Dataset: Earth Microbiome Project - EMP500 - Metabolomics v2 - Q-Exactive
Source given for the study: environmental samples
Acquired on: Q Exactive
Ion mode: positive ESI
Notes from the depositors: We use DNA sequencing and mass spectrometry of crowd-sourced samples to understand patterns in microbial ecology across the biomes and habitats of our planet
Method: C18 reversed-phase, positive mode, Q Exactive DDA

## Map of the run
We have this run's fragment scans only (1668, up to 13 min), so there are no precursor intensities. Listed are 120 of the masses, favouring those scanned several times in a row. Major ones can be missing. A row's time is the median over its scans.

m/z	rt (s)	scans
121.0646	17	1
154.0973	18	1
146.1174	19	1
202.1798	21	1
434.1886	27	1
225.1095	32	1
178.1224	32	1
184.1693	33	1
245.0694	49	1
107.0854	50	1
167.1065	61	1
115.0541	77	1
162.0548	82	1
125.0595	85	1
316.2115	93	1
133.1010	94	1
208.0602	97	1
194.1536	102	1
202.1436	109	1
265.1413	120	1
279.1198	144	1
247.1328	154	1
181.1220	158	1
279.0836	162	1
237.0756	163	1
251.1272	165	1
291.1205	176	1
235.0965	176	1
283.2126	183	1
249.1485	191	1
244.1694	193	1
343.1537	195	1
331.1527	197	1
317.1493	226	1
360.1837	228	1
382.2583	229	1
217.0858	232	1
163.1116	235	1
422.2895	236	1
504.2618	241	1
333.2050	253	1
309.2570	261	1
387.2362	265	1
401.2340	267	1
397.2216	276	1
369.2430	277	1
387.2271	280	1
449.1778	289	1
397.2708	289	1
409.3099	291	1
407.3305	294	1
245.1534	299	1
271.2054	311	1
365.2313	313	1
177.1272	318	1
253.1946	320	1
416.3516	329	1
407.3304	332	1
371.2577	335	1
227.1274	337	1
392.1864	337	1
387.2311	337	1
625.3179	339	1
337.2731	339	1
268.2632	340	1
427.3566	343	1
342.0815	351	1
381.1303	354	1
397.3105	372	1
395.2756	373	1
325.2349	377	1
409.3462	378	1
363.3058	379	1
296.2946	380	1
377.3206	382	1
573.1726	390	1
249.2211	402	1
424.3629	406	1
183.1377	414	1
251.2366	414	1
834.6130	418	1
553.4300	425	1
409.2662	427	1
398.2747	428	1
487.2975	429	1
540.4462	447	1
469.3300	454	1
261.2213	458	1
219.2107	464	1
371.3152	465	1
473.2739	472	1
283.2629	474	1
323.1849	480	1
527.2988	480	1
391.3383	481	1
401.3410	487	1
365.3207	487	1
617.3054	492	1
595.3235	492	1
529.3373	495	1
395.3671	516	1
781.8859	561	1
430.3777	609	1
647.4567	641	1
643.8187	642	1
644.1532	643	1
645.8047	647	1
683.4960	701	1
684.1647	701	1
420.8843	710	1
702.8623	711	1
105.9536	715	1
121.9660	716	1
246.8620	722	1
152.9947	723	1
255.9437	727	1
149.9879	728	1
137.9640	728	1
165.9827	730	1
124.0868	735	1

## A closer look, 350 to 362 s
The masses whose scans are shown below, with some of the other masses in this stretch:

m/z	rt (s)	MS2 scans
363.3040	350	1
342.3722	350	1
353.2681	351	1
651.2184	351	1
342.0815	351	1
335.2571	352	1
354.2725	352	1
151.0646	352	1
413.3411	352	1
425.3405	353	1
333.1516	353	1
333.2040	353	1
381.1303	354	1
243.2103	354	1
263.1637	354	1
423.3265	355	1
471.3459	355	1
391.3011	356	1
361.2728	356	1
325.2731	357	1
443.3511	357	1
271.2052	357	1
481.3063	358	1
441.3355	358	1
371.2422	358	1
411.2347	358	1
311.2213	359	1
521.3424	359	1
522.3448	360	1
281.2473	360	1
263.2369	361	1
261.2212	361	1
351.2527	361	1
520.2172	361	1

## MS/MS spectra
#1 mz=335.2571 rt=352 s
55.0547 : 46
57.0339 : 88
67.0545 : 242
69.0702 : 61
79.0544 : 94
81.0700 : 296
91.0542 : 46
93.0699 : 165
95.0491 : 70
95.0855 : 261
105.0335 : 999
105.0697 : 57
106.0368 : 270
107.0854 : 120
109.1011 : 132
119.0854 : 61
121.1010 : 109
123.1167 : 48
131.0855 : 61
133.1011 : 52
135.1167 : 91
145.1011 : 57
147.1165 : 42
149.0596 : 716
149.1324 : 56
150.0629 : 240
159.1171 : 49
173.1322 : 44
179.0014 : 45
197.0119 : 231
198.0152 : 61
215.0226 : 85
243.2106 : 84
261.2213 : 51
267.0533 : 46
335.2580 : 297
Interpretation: Tentatively the lipid MG 18:3 (C21H36O4, [M+H-H2O]+). This scan alone may not settle the call.
Peaks: 335.2580 precursor; 261.2213 C18H29O+ loss of C3H6O2; 243.2106 C18H27+ loss of C3H8O3; 173.1322 C13H17+; 159.1171 C12H15+; 149.1324 C11H17+; 149.0596 C9H9O2+; 147.1165 C11H15+; 145.1011 C11H13+; 135.1167 C10H15+; 131.0855 C10H11+; 123.1167 C9H15+; 119.0854 C9H11+; 109.1011 C8H13+; 107.0854 C8H11+; 105.0697 C8H9+; 105.0335 C7H5O+; 95.0855 C7H11+; 95.0491 C6H7O+; 93.0699 C7H9+; 91.0542 C7H7+; 81.0700 C6H9+; 79.0544 C6H7+; 69.0702 C5H9+; 67.0545 C5H7+; 57.0339 C3H5O+; 55.0547 C4H7+

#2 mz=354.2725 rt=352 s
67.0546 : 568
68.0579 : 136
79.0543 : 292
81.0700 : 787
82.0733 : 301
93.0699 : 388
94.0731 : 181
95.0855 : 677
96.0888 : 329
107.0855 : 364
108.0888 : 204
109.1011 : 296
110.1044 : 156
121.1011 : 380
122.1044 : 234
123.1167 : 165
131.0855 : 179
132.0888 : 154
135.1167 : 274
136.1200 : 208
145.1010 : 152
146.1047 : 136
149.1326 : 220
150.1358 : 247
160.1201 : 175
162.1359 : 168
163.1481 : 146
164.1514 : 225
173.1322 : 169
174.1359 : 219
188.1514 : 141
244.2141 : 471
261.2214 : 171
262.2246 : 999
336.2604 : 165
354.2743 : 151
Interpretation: C21H37O4+; most likely C21H36O4 as [M+H]+. No structure assigned. What was isolated is the M+1 isotope of that ion.

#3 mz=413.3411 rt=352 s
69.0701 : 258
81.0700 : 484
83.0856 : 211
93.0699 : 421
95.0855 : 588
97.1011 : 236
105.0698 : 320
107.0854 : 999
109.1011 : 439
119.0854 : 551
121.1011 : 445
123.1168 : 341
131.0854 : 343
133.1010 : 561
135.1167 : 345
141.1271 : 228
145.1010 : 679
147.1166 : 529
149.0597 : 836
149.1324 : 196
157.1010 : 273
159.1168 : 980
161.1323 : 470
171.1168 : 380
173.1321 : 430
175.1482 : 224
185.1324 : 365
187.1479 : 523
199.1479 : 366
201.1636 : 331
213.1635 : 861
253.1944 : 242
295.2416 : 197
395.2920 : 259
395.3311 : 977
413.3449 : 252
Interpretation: Ion formula C28H45O2+; adduct and structure open. Class: Steroids and steroid derivatives.
Peaks: 413.3449 precursor; 395.3311 C28H43O+ loss of H2O; 295.2416 C22H31+; 253.1944 C19H25+; 213.1635 C16H21+; 201.1636 C15H21+; 199.1479 C15H19+; 187.1479 C14H19+; 185.1324 C14H17+; 175.1482 C13H19+; 173.1321 C13H17+; 171.1168 C13H15+; 161.1323 C12H17+; 159.1168 C12H15+; 157.1010 C12H13+; 149.1324 C11H17+; 149.0597 C9H9O2+; 147.1166 C11H15+; 145.1010 C11H13+; 141.1271 C9H17O+; 135.1167 C10H15+; 131.0854 C10H11+; 123.1168 C9H15+; 119.0854 C9H11+; 109.1011 C8H13+; 107.0854 C8H11+; 105.0698 C8H9+; 97.1011 C7H13+; 95.0855 C7H11+; 93.0699 C7H9+; 83.0856 C6H11+; 81.0700 C6H9+; 69.0701 C5H9+
Ranked candidates: C=C(CCC(C)C1CCC2C3CC=C4CC(O)CCC4(C)C3CCC12C=O)C(C)C as [M+H]+: 0.06; CC(CCC(=O)C(C)(C)C)C1CCC2C3CC(O)C4CC(O)CCC4(C)C3CC(O)C12C as [M+H-2H2O]+: 0.04; other: 0.90

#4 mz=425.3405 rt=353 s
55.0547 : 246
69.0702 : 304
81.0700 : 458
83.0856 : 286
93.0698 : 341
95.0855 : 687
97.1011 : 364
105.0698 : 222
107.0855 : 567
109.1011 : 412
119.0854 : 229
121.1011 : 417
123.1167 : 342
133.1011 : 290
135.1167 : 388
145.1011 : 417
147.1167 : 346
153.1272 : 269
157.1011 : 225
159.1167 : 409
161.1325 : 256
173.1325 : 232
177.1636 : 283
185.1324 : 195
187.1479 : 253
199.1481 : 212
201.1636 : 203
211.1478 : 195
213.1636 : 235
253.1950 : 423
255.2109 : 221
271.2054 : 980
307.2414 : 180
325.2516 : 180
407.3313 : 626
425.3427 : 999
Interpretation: Ion formula C29H45O2+; adduct and structure open.
Peaks: 425.3427 precursor; 407.3313 C29H43O+ loss of H2O; 325.2516 C23H33O+; 307.2414 C23H31+; 271.2054 C19H27O+; 255.2109 C19H27+; 253.1950 C19H25+; 213.1636 C16H21+; 211.1478 C16H19+; 201.1636 C15H21+; 199.1481 C15H19+; 187.1479 C14H19+; 185.1324 C14H17+; 177.1636 C13H21+; 173.1325 C13H17+; 161.1325 C12H17+; 159.1167 C12H15+; 157.1011 C12H13+; 153.1272 C10H17O+; 147.1167 C11H15+; 145.1011 C11H13+; 135.1167 C10H15+; 123.1167 C9H15+; 119.0854 C9H11+; 109.1011 C8H13+; 107.0855 C8H11+; 105.0698 C8H9+; 97.1011 C7H13+; 95.0855 C7H11+; 93.0698 C7H9+; 83.0856 C6H11+; 81.0700 C6H9+; 69.0702 C5H9+; 55.0547 C4H7+

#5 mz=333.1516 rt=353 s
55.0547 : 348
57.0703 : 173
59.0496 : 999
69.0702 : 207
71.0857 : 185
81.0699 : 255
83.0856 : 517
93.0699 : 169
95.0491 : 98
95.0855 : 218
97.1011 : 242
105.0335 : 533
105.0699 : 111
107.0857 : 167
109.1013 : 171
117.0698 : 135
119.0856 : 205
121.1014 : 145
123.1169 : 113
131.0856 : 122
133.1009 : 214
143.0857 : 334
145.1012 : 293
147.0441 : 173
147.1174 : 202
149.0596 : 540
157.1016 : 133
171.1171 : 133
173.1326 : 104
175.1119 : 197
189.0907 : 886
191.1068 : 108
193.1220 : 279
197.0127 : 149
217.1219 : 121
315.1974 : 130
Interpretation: Low-mass fragments fit 173.1326 C13H17+, 171.1171 C13H15+, 145.1012 C11H13+, 143.0857 C11H11+, 131.0856 C10H11+, 123.1169 C9H15+, 119.0856 C9H11+, 117.0698 C9H9+, 109.1013 C8H13+, 107.0857 C8H11+, 105.0699 C8H9+, 97.1011 C7H13+, 95.0855 C7H11+, 95.0491 C6H7O+, 93.0699 C7H9+, 83.0856 C6H11+, 81.0699 C6H9+, 71.0857 C5H11+, 69.0702 C5H9+.

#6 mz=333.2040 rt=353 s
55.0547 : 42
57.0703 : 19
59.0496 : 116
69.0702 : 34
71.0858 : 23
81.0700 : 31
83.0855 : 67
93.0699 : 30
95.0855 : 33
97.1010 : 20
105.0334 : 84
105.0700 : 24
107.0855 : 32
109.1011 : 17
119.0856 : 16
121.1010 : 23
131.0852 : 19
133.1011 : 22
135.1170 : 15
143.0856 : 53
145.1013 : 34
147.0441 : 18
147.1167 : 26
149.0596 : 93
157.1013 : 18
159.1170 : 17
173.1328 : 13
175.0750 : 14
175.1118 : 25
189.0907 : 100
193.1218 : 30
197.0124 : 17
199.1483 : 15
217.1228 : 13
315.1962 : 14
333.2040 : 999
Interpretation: Low-mass fragments fit 147.1167 C11H15+, 135.1170 C10H15+, 131.0852 C10H11+, 119.0856 C9H11+, 109.1011 C8H13+, 107.0855 C8H11+, 105.0700 C8H9+, 97.1010 C7H13+, 95.0855 C7H11+, 93.0699 C7H9+, 83.0855 C6H11+, 81.0700 C6H9+, 71.0858 C5H11+, 69.0702 C5H9+, 59.0496 C3H7O+, 57.0703 C4H9+.

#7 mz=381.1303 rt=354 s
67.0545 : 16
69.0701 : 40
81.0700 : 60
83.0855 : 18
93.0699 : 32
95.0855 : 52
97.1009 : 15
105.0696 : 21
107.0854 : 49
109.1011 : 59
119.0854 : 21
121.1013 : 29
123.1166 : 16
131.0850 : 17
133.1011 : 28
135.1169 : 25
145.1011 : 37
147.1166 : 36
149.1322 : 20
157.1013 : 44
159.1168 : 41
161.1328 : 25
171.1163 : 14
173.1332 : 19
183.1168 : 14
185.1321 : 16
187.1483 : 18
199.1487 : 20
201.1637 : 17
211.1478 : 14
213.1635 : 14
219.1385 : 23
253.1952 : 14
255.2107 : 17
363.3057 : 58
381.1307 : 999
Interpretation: Ion formula probably C20H22NaO6+. This scan alone may not settle the call.
Peaks: 381.1307 precursor; 219.1385 C14H19O2+; 213.1635 C16H21+; 211.1478 C16H19+; 199.1487 C15H19+; 187.1483 C14H19+; 185.1321 C14H17+; 183.1168 C14H15+; 173.1332 C13H17+; 171.1163 C13H15+; 161.1328 C12H17+; 159.1168 C12H15+; 157.1013 C12H13+; 149.1322 C11H17+; 147.1166 C11H15+; 145.1011 C11H13+; 135.1169 C10H15+; 131.0850 C10H11+; 123.1166 C9H15+; 119.0854 C9H11+; 109.1011 C8H13+; 107.0854 C8H11+; 105.0696 C8H9+; 97.1009 C7H13+; 95.0855 C7H11+; 93.0699 C7H9+; 83.0855 C6H11+; 81.0700 C6H9+; 69.0701 C5H9+; 67.0545 C5H7+
Ranked candidates for C20H22O6 [M+Na]+: pinoresinol, COc1cc(C2OCC3C(c4ccc(O)c(OC)c4)OCC23)ccc1O: 0.20; other: 0.80

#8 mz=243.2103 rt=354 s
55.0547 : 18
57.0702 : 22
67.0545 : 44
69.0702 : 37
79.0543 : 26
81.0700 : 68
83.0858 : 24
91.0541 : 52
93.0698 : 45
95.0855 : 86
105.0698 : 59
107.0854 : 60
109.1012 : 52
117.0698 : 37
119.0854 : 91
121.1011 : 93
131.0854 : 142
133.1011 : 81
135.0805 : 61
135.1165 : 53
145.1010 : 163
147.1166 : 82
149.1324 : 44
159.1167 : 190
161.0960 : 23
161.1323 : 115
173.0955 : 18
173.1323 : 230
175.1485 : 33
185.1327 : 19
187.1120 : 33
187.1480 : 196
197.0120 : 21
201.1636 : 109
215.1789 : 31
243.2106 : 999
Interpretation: Ion formula C18H27+; adduct and structure open.
Peaks: 243.2106 precursor; 215.1789 C16H23+ loss of C2H4; 201.1636 C15H21+ loss of C3H6; 187.1480 C14H19+ loss of C4H8; 185.1327 C14H17+ loss of C4H10; 175.1485 C13H19+ loss of C5H8; 173.1323 C13H17+ loss of C5H10; 161.1323 C12H17+ loss of C6H10; 159.1167 C12H15+ loss of C6H12; 149.1324 C11H17+ loss of C7H10; 147.1166 C11H15+ loss of C7H12; 145.1010 C11H13+ loss of C7H14; 135.1165 C10H15+; 131.0854 C10H11+; 119.0854 C9H11+; 117.0698 C9H9+; 109.1012 C8H13+; 107.0854 C8H11+; 105.0698 C8H9+; 95.0855 C7H11+; 93.0698 C7H9+; 91.0541 C7H7+; 83.0858 C6H11+; 81.0700 C6H9+; 79.0543 C6H7+; 69.0702 C5H9+; 67.0545 C5H7+; 57.0702 C4H9+; 55.0547 C4H7+
Ranked candidates for C18H28O [M+H-H2O]+: CCC=CCC=CCC=CC=CC(O)CC=CCC (in silico): 0.04; CCC=CCC=CC=CC(O)CC=CCC=CCC (in silico): 0.03; CCC=CCC=CCC=CCC=CC=CC(O)CC (in silico): 0.03; other: 0.90

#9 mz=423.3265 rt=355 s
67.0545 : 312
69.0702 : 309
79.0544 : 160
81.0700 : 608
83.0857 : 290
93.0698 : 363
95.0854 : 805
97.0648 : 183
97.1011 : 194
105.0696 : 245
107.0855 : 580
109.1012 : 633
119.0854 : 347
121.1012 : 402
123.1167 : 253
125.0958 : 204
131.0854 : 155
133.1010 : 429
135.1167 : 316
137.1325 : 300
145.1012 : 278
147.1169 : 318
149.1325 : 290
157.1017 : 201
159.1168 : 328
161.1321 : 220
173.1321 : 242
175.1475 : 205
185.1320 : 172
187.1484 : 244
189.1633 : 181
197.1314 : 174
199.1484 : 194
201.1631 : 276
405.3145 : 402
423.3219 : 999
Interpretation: Level 3: related to the [M+H-H2O]+ ion of Ursolic acid, CC1CCC2(C(=O)O)CCC3(C)C(=CCC4C5(C)CCC(O)C(C)(C)C5CCC43C)C2C1C, with -CH4 (-16.0313 Da). That gives C29H43O2+. The link is tentative.
Peaks: 423.3219 precursor; 201.1631 C15H21+; 199.1484 C15H19+; 189.1633 C14H21+; 187.1484 C14H19+; 185.1320 C14H17+; 175.1475 C13H19+; 173.1321 C13H17+; 161.1321 C12H17+; 159.1168 C12H15+; 157.1017 C12H13+; 149.1325 C11H17+; 147.1169 C11H15+; 145.1012 C11H13+; 137.1325 C10H17+; 135.1167 C10H15+; 131.0854 C10H11+; 123.1167 C9H15+; 119.0854 C9H11+; 109.1012 C8H13+; 107.0855 C8H11+; 105.0696 C8H9+; 97.1011 C7H13+; 95.0854 C7H11+; 93.0698 C7H9+; 83.0857 C6H11+; 81.0700 C6H9+; 79.0544 C6H7+; 69.0702 C5H9+; 67.0545 C5H7+

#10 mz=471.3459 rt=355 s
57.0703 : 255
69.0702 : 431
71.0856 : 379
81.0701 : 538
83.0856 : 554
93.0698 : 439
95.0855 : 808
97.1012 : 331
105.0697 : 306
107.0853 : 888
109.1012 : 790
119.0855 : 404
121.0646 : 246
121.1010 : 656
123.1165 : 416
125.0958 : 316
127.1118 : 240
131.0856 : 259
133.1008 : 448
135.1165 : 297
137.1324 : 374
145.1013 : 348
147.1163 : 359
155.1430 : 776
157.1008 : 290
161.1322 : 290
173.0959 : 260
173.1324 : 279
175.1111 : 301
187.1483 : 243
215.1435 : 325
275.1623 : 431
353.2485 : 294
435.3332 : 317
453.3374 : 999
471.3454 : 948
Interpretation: C30H47O4+; most likely C30H46O4 as [M+H]+. No structure assigned.
Peaks: 471.3454 precursor; 215.1435 C15H19O+; 187.1483 C14H19+; 175.1111 C12H15O+; 173.1324 C13H17+; 173.0959 C12H13O+; 161.1322 C12H17+; 157.1008 C12H13+; 155.1430 C10H19O+; 147.1163 C11H15+; 145.1013 C11H13+; 137.1324 C10H17+; 135.1165 C10H15+; 131.0856 C10H11+; 127.1118 C8H15O+; 125.0958 C8H13O+; 123.1165 C9H15+; 121.0646 C8H9O+; 119.0855 C9H11+; 109.1012 C8H13+; 107.0853 C8H11+; 105.0697 C8H9+; 97.1012 C7H13+; 95.0855 C7H11+; 93.0698 C7H9+; 83.0856 C6H11+; 81.0701 C6H9+; 71.0856 C5H11+; 69.0702 C5H9+; 57.0703 C4H9+
Ranked candidates for C30H46O4 [M+H]+: CC(C)C(=O)CCC(C)C1CCC2(C)C3=C(C(=O)CC12C)C1(C)CCC(O)C(C)(C)C1CC3=O: 0.11; 11-Keto-beta-boswellic acid, CC1CCC2(C)CCC3(C)C(=CC(=O)C4C5(C)CCC(O)C(C)(C(=O)O)C5CCC43C)C2C1C: 0.04; other: 0.85

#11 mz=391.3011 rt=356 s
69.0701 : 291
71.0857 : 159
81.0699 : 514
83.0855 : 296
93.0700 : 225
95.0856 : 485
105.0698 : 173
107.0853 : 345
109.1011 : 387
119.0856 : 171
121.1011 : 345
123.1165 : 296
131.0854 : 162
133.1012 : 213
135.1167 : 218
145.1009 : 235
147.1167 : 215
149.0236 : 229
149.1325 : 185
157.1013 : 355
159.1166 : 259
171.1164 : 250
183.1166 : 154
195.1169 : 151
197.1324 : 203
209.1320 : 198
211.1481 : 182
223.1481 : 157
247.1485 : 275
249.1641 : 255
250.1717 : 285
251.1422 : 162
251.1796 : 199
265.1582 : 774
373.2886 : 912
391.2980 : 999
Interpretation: Low-mass fragments fit 171.1164 C13H15+, 159.1166 C12H15+, 157.1013 C12H13+, 149.1325 C11H17+, 147.1167 C11H15+, 145.1009 C11H13+, 135.1167 C10H15+, 131.0854 C10H11+, 123.1165 C9H15+, 119.0856 C9H11+, 109.1011 C8H13+, 107.0853 C8H11+, 105.0698 C8H9+, 95.0856 C7H11+, 93.0700 C7H9+, 83.0855 C6H11+, 81.0699 C6H9+, 71.0857 C5H11+, 69.0701 C5H9+.

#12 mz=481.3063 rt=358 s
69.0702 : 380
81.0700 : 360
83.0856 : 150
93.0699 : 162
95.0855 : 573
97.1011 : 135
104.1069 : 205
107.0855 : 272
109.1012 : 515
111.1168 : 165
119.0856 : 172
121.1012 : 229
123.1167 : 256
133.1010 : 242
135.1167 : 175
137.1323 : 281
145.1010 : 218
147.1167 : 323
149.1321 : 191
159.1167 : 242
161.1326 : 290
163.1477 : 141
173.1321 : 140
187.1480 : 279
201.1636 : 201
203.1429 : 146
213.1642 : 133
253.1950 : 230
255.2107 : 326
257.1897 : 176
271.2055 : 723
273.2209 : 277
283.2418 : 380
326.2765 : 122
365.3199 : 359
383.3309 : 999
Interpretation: Low-mass fragments fit 173.1321 C13H17+, 163.1477 C12H19+, 161.1326 C12H17+, 159.1167 C12H15+, 149.1321 C11H17+, 147.1167 C11H15+, 145.1010 C11H13+, 137.1323 C10H17+, 135.1167 C10H15+, 123.1167 C9H15+, 119.0856 C9H11+, 111.1168 C8H15+, 109.1012 C8H13+, 107.0855 C8H11+, 104.1069 C5H14NO+, 97.1011 C7H13+, 95.0855 C7H11+, 93.0699 C7H9+, 83.0856 C6H11+, 81.0700 C6H9+, 69.0702 C5H9+.

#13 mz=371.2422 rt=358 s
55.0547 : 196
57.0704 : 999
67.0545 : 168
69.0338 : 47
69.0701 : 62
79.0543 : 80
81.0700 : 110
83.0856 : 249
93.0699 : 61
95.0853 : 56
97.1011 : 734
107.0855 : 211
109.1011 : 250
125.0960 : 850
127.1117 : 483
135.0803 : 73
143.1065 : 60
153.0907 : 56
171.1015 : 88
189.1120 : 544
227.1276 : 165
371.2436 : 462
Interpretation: Ion formula probably C20H35O6+.
Peaks: 371.2436 precursor; 227.1276 C12H19O4+; 189.1120 C9H17O4+; 171.1015 C9H15O3+; 153.0907 C9H13O2+; 143.1065 C8H15O2+; 135.0803 C9H11O+; 127.1117 C8H15O+; 125.0960 C8H13O+; 109.1011 C8H13+; 107.0855 C8H11+; 97.1011 C7H13+; 95.0853 C7H11+; 93.0699 C7H9+; 83.0856 C6H11+; 81.0700 C6H9+; 79.0543 C6H7+; 69.0701 C5H9+; 69.0338 C4H5O+; 67.0545 C5H7+; 57.0704 C4H9+; 55.0547 C4H7+

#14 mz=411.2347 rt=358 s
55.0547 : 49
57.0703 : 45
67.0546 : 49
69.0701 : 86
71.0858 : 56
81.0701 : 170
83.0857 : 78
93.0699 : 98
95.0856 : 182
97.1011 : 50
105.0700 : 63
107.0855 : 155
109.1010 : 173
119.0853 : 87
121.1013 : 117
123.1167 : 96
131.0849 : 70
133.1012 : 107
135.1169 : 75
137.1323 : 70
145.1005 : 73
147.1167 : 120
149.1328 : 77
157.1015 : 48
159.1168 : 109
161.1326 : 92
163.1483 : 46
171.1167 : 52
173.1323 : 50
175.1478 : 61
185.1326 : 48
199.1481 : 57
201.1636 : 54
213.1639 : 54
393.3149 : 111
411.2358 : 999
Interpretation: C20H36NaO7+; most likely C20H36O7 as [M+Na]+. No structure assigned. This scan alone may not settle the call.
Peaks: 411.2358 precursor; 213.1639 C16H21+; 201.1636 C15H21+; 199.1481 C15H19+; 185.1326 C14H17+; 175.1478 C13H19+; 173.1323 C13H17+; 171.1167 C13H15+; 163.1483 C12H19+; 161.1326 C12H17+; 159.1168 C12H15+; 157.1015 C12H13+; 149.1328 C11H17+; 147.1167 C11H15+; 145.1005 C11H13+; 137.1323 C10H17+; 135.1169 C10H15+; 131.0849 C10H11+; 123.1167 C9H15+; 119.0853 C9H11+; 109.1010 C8H13+; 107.0855 C8H11+; 105.0700 C8H9+; 97.1011 C7H13+; 95.0856 C7H11+; 93.0699 C7H9+; 83.0857 C6H11+; 81.0701 C6H9+; 71.0858 C5H11+; 69.0701 C5H9+; 67.0546 C5H7+; 57.0703 C4H9+; 55.0547 C4H7+

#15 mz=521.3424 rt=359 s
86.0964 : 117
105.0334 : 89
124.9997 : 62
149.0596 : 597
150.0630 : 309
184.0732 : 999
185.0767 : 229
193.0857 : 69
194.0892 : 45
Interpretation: Ion formula C26H51NO7P+; adduct and structure open. Class: Glycerophospholipids. What was isolated is the M+1 isotope of that ion.

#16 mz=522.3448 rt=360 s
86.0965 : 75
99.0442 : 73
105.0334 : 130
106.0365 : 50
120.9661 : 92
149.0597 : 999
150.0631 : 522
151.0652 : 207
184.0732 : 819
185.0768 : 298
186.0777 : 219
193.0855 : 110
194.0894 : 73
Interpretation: Ion formula probably C26H51NO7P+. What was isolated is the M+2 isotope of that ion.

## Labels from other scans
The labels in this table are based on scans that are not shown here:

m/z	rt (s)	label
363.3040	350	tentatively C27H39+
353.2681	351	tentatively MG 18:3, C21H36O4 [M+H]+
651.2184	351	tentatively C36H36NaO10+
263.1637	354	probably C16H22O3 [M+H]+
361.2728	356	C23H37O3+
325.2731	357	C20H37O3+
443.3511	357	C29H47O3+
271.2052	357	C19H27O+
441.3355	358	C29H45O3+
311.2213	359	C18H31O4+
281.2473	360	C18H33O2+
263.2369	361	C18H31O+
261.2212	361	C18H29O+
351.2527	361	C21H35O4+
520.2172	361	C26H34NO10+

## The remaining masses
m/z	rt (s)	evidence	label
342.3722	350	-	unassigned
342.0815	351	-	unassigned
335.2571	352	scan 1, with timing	probably [M+H-H2O]+ of the molecule that gives 353.2681 (tentatively MG 18:3)
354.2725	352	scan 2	perhaps an isotope peak of C21H37O4+
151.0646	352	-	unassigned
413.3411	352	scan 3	C28H45O2+
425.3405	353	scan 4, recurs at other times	C29H45O2+ (perhaps background, or a peak's tail)
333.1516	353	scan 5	unassigned
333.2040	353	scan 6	unassigned
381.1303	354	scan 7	tentatively C20H22NaO6+
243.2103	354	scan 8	C18H27+
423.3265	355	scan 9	C29H43O2+
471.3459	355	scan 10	probably C30H46O4 [M+H]+
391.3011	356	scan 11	unassigned
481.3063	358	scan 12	unassigned
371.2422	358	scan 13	tentatively C20H35O6+
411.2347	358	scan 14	probably C20H36O7 [M+Na]+
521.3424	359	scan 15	perhaps an isotope peak of C26H51NO7P+
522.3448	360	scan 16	perhaps an isotope peak of C26H51NO7P+

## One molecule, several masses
- At 351 s, 2 masses probably come from one molecule, tentatively MG 18:3 (C21H36O4): 353.2681 [M+H]+ and 335.2571 [M+H-H2O]+.